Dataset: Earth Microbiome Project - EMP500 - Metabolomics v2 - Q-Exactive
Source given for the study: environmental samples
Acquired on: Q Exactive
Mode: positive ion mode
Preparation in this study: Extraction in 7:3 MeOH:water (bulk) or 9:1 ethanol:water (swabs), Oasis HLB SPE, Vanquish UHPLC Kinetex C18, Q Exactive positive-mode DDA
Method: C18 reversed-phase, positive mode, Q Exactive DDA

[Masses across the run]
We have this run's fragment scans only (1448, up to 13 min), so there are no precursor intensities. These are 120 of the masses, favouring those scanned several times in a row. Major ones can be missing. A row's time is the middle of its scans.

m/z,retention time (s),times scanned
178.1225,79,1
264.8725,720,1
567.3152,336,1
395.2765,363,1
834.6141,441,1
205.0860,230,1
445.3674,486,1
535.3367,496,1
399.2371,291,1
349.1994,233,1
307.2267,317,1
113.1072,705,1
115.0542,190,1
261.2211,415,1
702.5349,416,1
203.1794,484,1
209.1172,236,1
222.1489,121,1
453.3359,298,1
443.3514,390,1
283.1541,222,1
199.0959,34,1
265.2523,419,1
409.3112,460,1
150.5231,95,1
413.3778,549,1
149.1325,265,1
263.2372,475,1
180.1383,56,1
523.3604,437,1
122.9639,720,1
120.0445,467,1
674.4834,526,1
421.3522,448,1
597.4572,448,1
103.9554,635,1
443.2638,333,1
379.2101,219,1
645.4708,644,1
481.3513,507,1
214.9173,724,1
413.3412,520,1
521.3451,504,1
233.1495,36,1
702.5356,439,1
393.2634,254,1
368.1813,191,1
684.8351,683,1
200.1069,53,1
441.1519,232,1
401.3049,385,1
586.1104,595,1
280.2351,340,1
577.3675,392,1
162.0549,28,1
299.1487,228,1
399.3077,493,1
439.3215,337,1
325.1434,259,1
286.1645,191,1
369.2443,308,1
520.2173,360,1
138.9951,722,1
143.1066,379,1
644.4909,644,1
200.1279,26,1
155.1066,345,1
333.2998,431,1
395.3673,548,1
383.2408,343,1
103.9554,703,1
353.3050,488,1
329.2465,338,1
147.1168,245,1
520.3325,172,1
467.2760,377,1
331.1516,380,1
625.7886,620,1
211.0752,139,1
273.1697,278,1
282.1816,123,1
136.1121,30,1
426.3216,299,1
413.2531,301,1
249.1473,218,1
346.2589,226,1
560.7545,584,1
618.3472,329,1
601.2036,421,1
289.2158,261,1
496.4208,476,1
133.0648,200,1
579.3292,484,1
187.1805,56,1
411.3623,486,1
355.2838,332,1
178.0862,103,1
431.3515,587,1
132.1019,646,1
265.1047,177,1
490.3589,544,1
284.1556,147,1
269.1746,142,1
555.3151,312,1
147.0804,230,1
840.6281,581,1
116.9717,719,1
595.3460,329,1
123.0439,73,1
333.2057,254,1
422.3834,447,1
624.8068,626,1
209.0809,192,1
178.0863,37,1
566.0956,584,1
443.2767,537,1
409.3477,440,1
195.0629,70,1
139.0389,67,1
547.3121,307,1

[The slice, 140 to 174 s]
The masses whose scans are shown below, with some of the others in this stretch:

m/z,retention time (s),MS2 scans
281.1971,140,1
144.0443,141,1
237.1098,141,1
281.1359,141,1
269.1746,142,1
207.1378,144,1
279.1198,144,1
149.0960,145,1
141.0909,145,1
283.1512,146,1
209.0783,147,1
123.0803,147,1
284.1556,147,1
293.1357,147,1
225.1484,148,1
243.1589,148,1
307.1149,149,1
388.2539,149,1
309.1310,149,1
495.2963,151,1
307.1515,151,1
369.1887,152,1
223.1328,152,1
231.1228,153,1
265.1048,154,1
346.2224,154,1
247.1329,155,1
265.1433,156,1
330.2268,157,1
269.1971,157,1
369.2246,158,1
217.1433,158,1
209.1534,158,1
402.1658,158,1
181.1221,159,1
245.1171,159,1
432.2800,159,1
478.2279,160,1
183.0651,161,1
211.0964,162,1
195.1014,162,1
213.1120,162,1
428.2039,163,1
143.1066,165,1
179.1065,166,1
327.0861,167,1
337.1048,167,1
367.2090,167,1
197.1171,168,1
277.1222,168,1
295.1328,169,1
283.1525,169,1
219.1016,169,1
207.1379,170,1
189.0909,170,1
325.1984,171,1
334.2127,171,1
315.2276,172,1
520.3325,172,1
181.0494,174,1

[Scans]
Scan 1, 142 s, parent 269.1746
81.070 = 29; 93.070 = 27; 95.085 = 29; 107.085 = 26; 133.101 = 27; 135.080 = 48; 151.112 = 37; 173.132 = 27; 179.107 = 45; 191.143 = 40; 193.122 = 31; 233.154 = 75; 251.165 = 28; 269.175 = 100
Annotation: Likely formula C15H24O4 ([M+H]+, ion C15H25O4+). Estimated probability 0.89.
Ranked candidates for C15H24O4 [M+H]+: Deoxydihydro-artemisinin, CC1CCC2C(C)C(O)OC3OC4(C)CCC1C32O4 0.10; CC1CCC2C(C)COC3OC4(C)CCC1C32OO4 0.03; something else 0.87
Peak formulas, by exact mass: m/z 81.070 C6H9+ loss of C9H16O4; m/z 93.070 C7H9+ loss of C8H16O4; m/z 95.085 C7H11+ loss of C8H14O4; m/z 107.085 C8H11+ loss of C7H14O4; m/z 133.101 C10H13+ loss of C5H12O4; m/z 135.080 C9H11O+ loss of C6H14O3; m/z 151.112 C10H15O+ loss of C5H10O3; m/z 173.132 C13H17+; m/z 179.107 C11H15O2+ loss of C4H10O2; m/z 191.143 C13H19O+ loss of C2H6O3; m/z 193.122 C12H17O2+ loss of C3H8O2; m/z 233.154 C15H21O2+ loss of 2 H2O; m/z 251.165 C15H23O3+ loss of H2O; m/z 269.175 C15H25O4+ precursor

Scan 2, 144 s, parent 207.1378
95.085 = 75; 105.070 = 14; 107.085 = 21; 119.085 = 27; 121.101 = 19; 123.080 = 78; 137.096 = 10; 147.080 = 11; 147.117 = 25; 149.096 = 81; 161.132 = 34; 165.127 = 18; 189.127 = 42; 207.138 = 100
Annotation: Ion formula C13H19O2+; adduct and structure open. Estimated probability 1.00.
Ranked candidates for C13H18O2 [M+H]+: 4-Oxo-b-ionone, CC(=O)C=CC1=C(C)C(=O)CCC1(C)C 0.08; 3,5,5-trimethyl-4-[(E)-3-oxobut-1-enyl]cyclohex-2-en-1-one, CC(=O)C=CC1C(C)=CC(=O)CC1(C)C 0.05; something else 0.87
Peak formulas, by exact mass: m/z 95.085 C7H11+ loss of C6H8O2; m/z 105.070 C8H9+ loss of C5H10O2; m/z 107.085 C8H11+ loss of C5H8O2; m/z 119.085 C9H11+ loss of C4H8O2; m/z 123.080 C8H11O+ loss of C5H8O; m/z 137.096 C9H13O+ loss of C4H6O; m/z 147.080 C10H11O+ loss of C3H8O; m/z 147.117 C11H15+ loss of C2H4O2; m/z 149.096 C10H13O+ loss of C3H6O; m/z 161.132 C12H17+ loss of CH2O2; m/z 165.127 C11H17O+ loss of C2H2O; m/z 189.127 C13H17O+ loss of H2O; m/z 207.138 C13H19O2+ precursor

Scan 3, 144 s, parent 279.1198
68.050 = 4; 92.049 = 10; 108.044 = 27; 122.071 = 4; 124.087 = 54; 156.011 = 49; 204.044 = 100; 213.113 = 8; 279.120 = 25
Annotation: Tentative composition C13H20NaO5+. This ion alone may not settle the call. Some main peaks are unassigned, so the spectrum may be mixed.

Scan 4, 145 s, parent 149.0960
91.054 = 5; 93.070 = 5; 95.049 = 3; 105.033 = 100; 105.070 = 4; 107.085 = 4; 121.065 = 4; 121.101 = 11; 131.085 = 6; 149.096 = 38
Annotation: Ion formula C10H13O+; adduct and structure open. Estimated probability 1.00.
Peak formulas, by exact mass: m/z 91.054 C7H7+ loss of C3H6O; m/z 93.070 C7H9+ loss of C3H4O; m/z 105.033 C7H5O+ loss of C3H8; m/z 107.085 C8H11+ loss of C2H2O; m/z 121.065 C8H9O+ loss of C2H4; m/z 131.085 C10H11+ loss of H2O; m/z 149.096 C10H13O+ precursor

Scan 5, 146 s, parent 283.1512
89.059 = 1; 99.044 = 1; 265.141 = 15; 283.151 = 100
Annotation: Tentative composition C13H24NaO5+. A better scan would help confirm this. Estimated probability 0.85.
Peak formulas, by exact mass: m/z 89.059 C4H9O2+ loss of C9H15NaO3; m/z 99.044 C5H7O2+ loss of C8H17NaO3; m/z 265.141 C13H22NaO4+ loss of H2O; m/z 283.151 C13H24NaO5+ precursor

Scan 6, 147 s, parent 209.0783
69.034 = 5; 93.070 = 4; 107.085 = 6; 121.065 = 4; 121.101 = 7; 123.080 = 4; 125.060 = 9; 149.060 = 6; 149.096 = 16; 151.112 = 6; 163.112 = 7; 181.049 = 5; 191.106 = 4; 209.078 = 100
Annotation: Likely formula C9H14O4 ([M+Na]+, ion C9H14NaO4+). This ion alone may not settle the call. Estimated probability 0.78.
Peak formulas, by exact mass: m/z 69.034 C4H5O+ loss of C5H9NaO3; m/z 93.070 C7H9+ loss of C2H5NaO4; m/z 107.085 C8H11+ loss of CH3NaO4; m/z 121.065 C8H9O+; m/z 123.080 C8H11O+ loss of CH3NaO3; m/z 125.060 C7H9O2+ loss of C2H5NaO2; m/z 149.060 C9H9O2+; m/z 209.078 C9H14NaO4+ precursor

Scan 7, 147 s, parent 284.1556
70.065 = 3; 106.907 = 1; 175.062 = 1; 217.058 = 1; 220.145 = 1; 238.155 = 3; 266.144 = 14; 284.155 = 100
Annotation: Losses from the precursor: H2O to 266.144. Fragments with one fitting formula: 70.065 C4H8N+. Formula: undetermined. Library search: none.

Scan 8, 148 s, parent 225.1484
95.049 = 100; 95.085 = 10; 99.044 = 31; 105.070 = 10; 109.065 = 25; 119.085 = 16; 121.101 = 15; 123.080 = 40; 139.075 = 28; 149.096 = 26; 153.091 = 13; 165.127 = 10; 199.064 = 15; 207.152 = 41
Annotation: Likely formula C13H20O3 ([M+H]+, ion C13H21O3+). Estimated probability 0.80.
Peak formulas, by exact mass: m/z 95.049 C6H7O+ loss of C7H14O2; m/z 95.085 C7H11+ loss of C6H10O3; m/z 99.044 C5H7O2+ loss of C8H14O; m/z 105.070 C8H9+ loss of C5H12O3; m/z 109.065 C7H9O+ loss of C6H12O2; m/z 119.085 C9H11+ loss of C4H10O3; m/z 123.080 C8H11O+ loss of C5H10O2; m/z 139.075 C8H11O2+ loss of C5H10O; m/z 149.096 C10H13O+ loss of C3H8O2; m/z 153.091 C9H13O2+ loss of C4H8O; m/z 165.127 C11H17O+ loss of C2H4O2

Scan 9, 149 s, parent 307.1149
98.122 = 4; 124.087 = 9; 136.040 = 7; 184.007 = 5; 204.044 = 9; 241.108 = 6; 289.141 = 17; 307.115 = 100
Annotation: Tentative composition C14H20NaO6+. A better scan would help confirm this.

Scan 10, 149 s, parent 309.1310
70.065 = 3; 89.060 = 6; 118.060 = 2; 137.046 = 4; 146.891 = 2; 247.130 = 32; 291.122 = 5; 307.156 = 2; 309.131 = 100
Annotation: Tentative composition C14H22NaO6+. A better scan would help confirm this. Estimated probability 0.82.
Peak formulas, by exact mass: m/z 89.060 C4H9O2+; m/z 247.130 C13H20NaO3+ loss of CH2O3; m/z 309.131 C14H22NaO6+ precursor

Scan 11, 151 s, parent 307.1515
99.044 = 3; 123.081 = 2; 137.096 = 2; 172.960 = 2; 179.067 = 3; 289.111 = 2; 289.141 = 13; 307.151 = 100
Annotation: Tentative composition C15H24NaO5+. Estimated probability 0.79.
Peak formulas, by exact mass: m/z 99.044 C5H7O2+; m/z 123.081 C8H11O+ loss of C7H13NaO4; m/z 137.096 C9H13O+ loss of C6H11NaO4; m/z 179.067 C8H12NaO3+ loss of C7H12O2; m/z 289.141 C15H22NaO4+ loss of H2O; m/z 307.151 C15H24NaO5+ precursor

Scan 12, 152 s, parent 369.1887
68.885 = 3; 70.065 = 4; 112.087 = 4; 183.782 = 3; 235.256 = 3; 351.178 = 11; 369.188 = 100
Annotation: Losses from the precursor: H2O to 351.178. Fragments with one fitting formula: 112.087 C5H10N3+, 70.065 C4H8N+. Formula candidates: C15H25N6O5+, score 0.33. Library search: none.

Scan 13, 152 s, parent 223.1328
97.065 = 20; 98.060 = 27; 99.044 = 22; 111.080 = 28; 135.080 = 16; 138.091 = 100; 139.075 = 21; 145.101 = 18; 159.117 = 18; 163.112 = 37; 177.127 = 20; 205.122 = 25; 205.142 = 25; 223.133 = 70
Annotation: Ion formula C13H19O3+; adduct and structure open. Estimated probability 0.98.
Ranked candidates for C13H18O3 [M+H]+: CC(=O)C=CC12OC1(C)C(=O)CCC2(C)C 0.14; something else 0.86
Peak formulas, by exact mass: m/z 97.065 C6H9O+ loss of C7H10O2; m/z 99.044 C5H7O2+ loss of C8H12O; m/z 111.080 C7H11O+ loss of C6H8O2; m/z 135.080 C9H11O+ loss of C4H8O2; m/z 139.075 C8H11O2+ loss of C5H8O; m/z 145.101 C11H13+ loss of C2H6O3; m/z 159.117 C12H15+ loss of CH2O2 + H2O; m/z 163.112 C11H15O+ loss of C2H4O2; m/z 177.127 C12H17O+ loss of CH2O2; m/z 205.122 C13H17O2+ loss of H2O; m/z 223.133 C13H19O3+ precursor

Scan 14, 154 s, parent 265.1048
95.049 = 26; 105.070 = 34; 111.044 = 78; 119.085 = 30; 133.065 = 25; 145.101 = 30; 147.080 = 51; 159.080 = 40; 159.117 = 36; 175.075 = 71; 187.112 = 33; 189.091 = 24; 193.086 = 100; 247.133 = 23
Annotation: Tentative composition C12H18NaO5+. Estimated probability 0.50.
Peak formulas, by exact mass: m/z 95.049 C6H7O+ loss of C6H11NaO4; m/z 105.070 C8H9+ loss of C4H9NaO5; m/z 111.044 C6H7O2+ loss of C6H11NaO3; m/z 119.085 C9H11+ loss of C3H7NaO5; m/z 133.065 C9H9O+; m/z 145.101 C11H13+; m/z 147.080 C10H11O+; m/z 159.080 C11H11O+; m/z 175.075 C11H11O2+; m/z 189.091 C12H13O2+; m/z 193.086 C11H13O3+

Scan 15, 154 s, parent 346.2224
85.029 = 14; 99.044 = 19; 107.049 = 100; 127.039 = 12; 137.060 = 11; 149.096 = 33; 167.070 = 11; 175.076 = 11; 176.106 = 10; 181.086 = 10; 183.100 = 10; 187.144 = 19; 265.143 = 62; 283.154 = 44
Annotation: Tentative composition C17H32NO6+. Estimated probability 0.79. Likely class: Fatty Acyls. A better scan would help confirm this.
Peak formulas, by exact mass: m/z 85.029 C4H5O2+; m/z 99.044 C5H7O2+; m/z 107.049 C7H7O+; m/z 127.039 C6H7O3+; m/z 137.060 C8H9O2+; m/z 149.096 C10H13O+; m/z 167.070 C9H11O3+; m/z 175.076 C11H11O2+; m/z 176.106 C11H14NO+; m/z 181.086 C10H13O3+; m/z 265.143 C15H21O4+; m/z 283.154 C15H23O5+

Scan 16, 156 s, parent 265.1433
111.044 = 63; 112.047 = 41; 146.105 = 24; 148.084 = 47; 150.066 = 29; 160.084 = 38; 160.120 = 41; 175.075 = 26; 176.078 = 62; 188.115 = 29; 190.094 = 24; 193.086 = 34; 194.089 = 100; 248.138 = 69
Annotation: Likely formula C15H20O4 ([M+H]+, ion C15H21O4+). Some main peaks are unassigned, so the spectrum may be mixed.

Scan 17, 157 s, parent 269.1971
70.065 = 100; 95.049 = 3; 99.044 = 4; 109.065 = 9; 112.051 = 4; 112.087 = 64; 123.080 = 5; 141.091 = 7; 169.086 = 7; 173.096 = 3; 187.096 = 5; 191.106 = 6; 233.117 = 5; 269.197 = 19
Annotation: Tentative composition C13H25N4O2+. Estimated probability 0.71.
Peak formulas, by exact mass: m/z 70.065 C4H8N+ loss of C9H17N3O2; m/z 109.065 C7H9O+ loss of C6H16N4O; m/z 112.051 C4H6N3O+ loss of C9H19NO; m/z 112.087 C5H10N3+ loss of C8H15NO2; m/z 123.080 C8H11O+ loss of C5H14N4O; m/z 141.091 C8H13O2+ loss of C5H12N4; m/z 269.197 C13H25N4O2+ precursor

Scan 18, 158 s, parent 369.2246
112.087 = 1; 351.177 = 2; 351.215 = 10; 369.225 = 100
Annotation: Tentative composition C18H34NaO6+. Estimated probability 0.59.
Peak formulas, by exact mass: m/z 351.215 C18H32NaO5+ loss of H2O; m/z 369.225 C18H34NaO6+ precursor

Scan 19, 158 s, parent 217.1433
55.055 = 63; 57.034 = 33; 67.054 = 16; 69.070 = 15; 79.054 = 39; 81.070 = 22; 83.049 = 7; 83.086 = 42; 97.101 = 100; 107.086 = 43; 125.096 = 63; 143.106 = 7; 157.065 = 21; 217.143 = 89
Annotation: A weak lead: MG 8:0;O, C11H22O5, [M+H-H2O]+. Estimated probability 0.93.
Peak formulas, by exact mass: m/z 55.055 C4H7+ loss of C7H14O4; m/z 57.034 C3H5O+ loss of C8H16O3; m/z 67.054 C5H7+ loss of C6H14O4; m/z 69.070 C5H9+ loss of C6H12O4; m/z 79.054 C6H7+; m/z 81.070 C6H9+ loss of C5H12O4; m/z 83.049 C5H7O+ loss of C6H14O3; m/z 83.086 C6H11+ loss of C5H10O4; m/z 97.101 C7H13+ loss of C4H8O4; m/z 107.086 C8H11+; m/z 125.096 C8H13O+ loss of C3H8O3; m/z 143.106 C8H15O2+ loss of C3H6O2; m/z 217.143 C11H21O4+ precursor

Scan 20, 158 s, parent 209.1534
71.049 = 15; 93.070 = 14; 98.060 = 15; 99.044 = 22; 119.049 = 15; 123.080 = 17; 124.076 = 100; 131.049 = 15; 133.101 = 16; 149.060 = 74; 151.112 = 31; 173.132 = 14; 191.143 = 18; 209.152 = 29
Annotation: Likely formula C13H20O2 ([M+H]+, ion C13H21O2+).

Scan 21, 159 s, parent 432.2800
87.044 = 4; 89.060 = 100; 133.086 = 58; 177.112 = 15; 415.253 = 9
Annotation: Likely Nonaethylene glycol, OCCOCCOCCOCCOCCOCCOCCOCCOCCO (C18H38O10, [M+NH4]+). Estimated probability 0.88. Likely class: Organooxygen compounds.
Ranked candidates for C18H38O10 [M+NH4]+: Nonaethylene glycol, OCCOCCOCCOCCOCCOCCOCCOCCOCCO 0.88; something else 0.12
Peak formulas, by exact mass: m/z 87.044 C4H7O2+; m/z 89.060 C4H9O2+; m/z 133.086 C6H13O3+; m/z 177.112 C8H17O4+; m/z 415.253 C18H39O10+ loss of NH3

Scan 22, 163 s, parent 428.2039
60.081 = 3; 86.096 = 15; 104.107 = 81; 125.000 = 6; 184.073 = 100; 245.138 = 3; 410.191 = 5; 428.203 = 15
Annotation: Probably LPC 9:1;O2, C17H34NO9P, as [M+H]+. Estimated probability 0.78.
Peak formulas, by exact mass: m/z 86.096 C5H12N+; m/z 104.107 C5H14NO+; m/z 125.000 C2H6O4P+; m/z 184.073 C5H15NO4P+; m/z 428.203 C17H35NO9P+ precursor

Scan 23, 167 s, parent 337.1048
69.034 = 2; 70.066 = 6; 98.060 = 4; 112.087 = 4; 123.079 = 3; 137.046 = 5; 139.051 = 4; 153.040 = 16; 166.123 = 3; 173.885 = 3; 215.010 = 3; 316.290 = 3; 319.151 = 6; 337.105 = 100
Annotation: Fragments with one fitting formula: 166.123 C10H16NO+, 139.051 C6H7N2O2+, 137.046 C5H5N4O+, 112.087 C5H10N3+, 98.060 C5H8NO+, 70.066 C4H8N+, 69.034 C4H5O+. Formula: undetermined. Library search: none.

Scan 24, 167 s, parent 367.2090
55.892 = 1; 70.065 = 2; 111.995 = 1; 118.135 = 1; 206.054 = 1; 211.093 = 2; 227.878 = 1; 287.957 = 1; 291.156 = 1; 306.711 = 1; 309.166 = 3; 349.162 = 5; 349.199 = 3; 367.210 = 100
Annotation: Losses from the precursor: H2O to 349.199. Fragments with one fitting formula: 70.065 C4H8N+. Formula: undetermined. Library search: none.

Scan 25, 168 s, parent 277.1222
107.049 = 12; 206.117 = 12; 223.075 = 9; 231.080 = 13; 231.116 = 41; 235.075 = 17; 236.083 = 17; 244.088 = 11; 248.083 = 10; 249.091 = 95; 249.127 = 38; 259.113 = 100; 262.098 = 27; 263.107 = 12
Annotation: Losses from the precursor: H2O to 259.113, CO to 249.127, C2H4 to 249.091, CH2O2 to 231.116. Formula candidates: C19H17O2+, score 0.97. The first would be C19H16O2 as [M+H]+. Assuming C19H17O2+: fragment formulas: 263.107 C18H15O2+, 259.113 C19H15O+, 249.127 C18H17O+, 249.091 C17H13O2+, 235.075 C16H11O2+, 231.116 C18H15+, 231.080 C17H11O+, 223.075 C15H11O2+, 107.049 C7H7O+. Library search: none.

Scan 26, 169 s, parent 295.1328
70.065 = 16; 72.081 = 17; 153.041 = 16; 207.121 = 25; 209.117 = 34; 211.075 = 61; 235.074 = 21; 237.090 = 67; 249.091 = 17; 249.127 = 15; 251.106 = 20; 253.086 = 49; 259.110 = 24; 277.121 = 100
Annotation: Losses from the precursor: H2O to 277.121, C3H6 to 253.086, CH2O2 to 249.127, C2H6O to 249.091. Fragments with one fitting formula: 72.081 C4H10N+, 70.065 C4H8N+. Formula: undetermined. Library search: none.

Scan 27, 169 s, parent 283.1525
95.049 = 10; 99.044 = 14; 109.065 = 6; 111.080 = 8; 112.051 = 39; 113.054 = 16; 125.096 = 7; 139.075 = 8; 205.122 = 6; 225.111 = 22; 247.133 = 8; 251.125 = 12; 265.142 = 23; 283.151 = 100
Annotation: Losses from the precursor: H2O to 265.142. Fragments with one fitting formula: 125.096 C8H13O+, 112.051 C4H6N3O+, 111.080 C7H11O+, 109.065 C7H9O+, 99.044 C5H7O2+, 95.049 C6H7O+. Formula: undetermined. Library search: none.

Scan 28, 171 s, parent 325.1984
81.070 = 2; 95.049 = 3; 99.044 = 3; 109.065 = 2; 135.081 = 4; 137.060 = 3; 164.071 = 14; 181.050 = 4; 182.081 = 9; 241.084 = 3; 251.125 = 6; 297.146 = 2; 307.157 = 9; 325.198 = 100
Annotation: Fragments with one fitting formula: 109.065 C7H9O+, 99.044 C5H7O2+, 95.049 C6H7O+, 81.070 C6H9+. Formula: undetermined. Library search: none.

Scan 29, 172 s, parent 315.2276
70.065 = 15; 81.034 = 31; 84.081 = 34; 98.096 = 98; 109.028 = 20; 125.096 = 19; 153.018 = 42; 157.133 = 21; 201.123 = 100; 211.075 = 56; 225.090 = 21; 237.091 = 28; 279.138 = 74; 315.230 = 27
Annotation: Tentative composition C16H31N2O4+. A better scan would help confirm this. Estimated probability 0.77.
Peak formulas, by exact mass: m/z 70.065 C4H8N+; m/z 81.034 C5H5O+; m/z 84.081 C5H10N+; m/z 98.096 C6H12N+; m/z 109.028 C6H5O2+; m/z 125.096 C8H13O+ loss of C8H18N2O3; m/z 153.018 C7H5O4+; m/z 157.133 C8H17N2O+ loss of C8H14O3; m/z 201.123 C9H17N2O3+ loss of C7H14O; m/z 315.230 C16H31N2O4+ precursor

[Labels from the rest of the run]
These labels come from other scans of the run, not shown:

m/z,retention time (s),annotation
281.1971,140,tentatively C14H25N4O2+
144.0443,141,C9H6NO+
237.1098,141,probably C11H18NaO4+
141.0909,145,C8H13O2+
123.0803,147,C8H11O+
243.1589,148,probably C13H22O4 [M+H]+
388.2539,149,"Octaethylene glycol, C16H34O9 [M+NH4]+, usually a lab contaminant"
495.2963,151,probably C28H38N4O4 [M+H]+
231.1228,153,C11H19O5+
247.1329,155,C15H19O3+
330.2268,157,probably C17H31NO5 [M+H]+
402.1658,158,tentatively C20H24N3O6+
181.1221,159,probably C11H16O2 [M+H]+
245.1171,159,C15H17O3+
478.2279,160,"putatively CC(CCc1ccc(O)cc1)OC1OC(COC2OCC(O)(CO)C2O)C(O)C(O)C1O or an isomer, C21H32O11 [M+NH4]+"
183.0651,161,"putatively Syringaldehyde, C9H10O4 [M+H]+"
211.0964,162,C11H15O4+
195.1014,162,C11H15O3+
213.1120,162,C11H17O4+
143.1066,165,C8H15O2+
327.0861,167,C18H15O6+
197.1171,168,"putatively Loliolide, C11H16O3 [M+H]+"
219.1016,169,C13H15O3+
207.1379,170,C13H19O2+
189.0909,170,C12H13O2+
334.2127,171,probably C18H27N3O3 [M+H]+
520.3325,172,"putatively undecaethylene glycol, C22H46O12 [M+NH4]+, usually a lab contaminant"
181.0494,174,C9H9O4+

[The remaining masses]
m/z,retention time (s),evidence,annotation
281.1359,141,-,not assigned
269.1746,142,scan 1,probably C15H24O4 [M+H]+
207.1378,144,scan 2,C13H19O2+
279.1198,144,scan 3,tentatively C13H20NaO5+ (the spectrum may be mixed)
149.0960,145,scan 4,C10H13O+
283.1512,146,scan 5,tentatively C13H24NaO5+
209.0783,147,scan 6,probably C9H14O4 [M+Na]+
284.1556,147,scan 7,not assigned
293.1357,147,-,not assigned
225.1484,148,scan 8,probably C13H20O3 [M+H]+
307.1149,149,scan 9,tentatively C14H20NaO6+
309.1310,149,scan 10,tentatively C14H22NaO6+
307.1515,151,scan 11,tentatively C15H24NaO5+
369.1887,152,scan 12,not assigned
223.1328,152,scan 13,C13H19O3+
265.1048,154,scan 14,tentatively C12H18NaO5+
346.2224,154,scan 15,tentatively C17H32NO6+
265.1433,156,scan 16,probably C15H20O4 [M+H]+ (the spectrum may be mixed)
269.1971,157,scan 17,tentatively C13H25N4O2+
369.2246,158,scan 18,tentatively C18H34NaO6+
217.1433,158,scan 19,"tentatively MG 8:0;O, C11H22O5 [M+H-H2O]+"
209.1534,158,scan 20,probably C13H20O2 [M+H]+
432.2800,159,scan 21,"likely Nonaethylene glycol, C18H38O10 [M+NH4]+, usually a lab contaminant"
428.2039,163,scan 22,"likely LPC 9:1;O2, C17H34NO9P [M+H]+"
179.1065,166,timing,probably [M+H-H2O]+ of the molecule that gives 197.1171 (putatively Loliolide)
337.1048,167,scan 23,not assigned
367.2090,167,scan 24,not assigned
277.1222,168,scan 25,not assigned
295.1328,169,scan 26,not assigned
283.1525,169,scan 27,not assigned
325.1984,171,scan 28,not assigned
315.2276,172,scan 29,tentatively C16H31N2O4+

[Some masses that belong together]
- At 168 s, 2 masses probably come from one molecule, putatively Loliolide (C11H16O3): 197.1171 [M+H]+ and 179.1065 [M+H-H2O]+.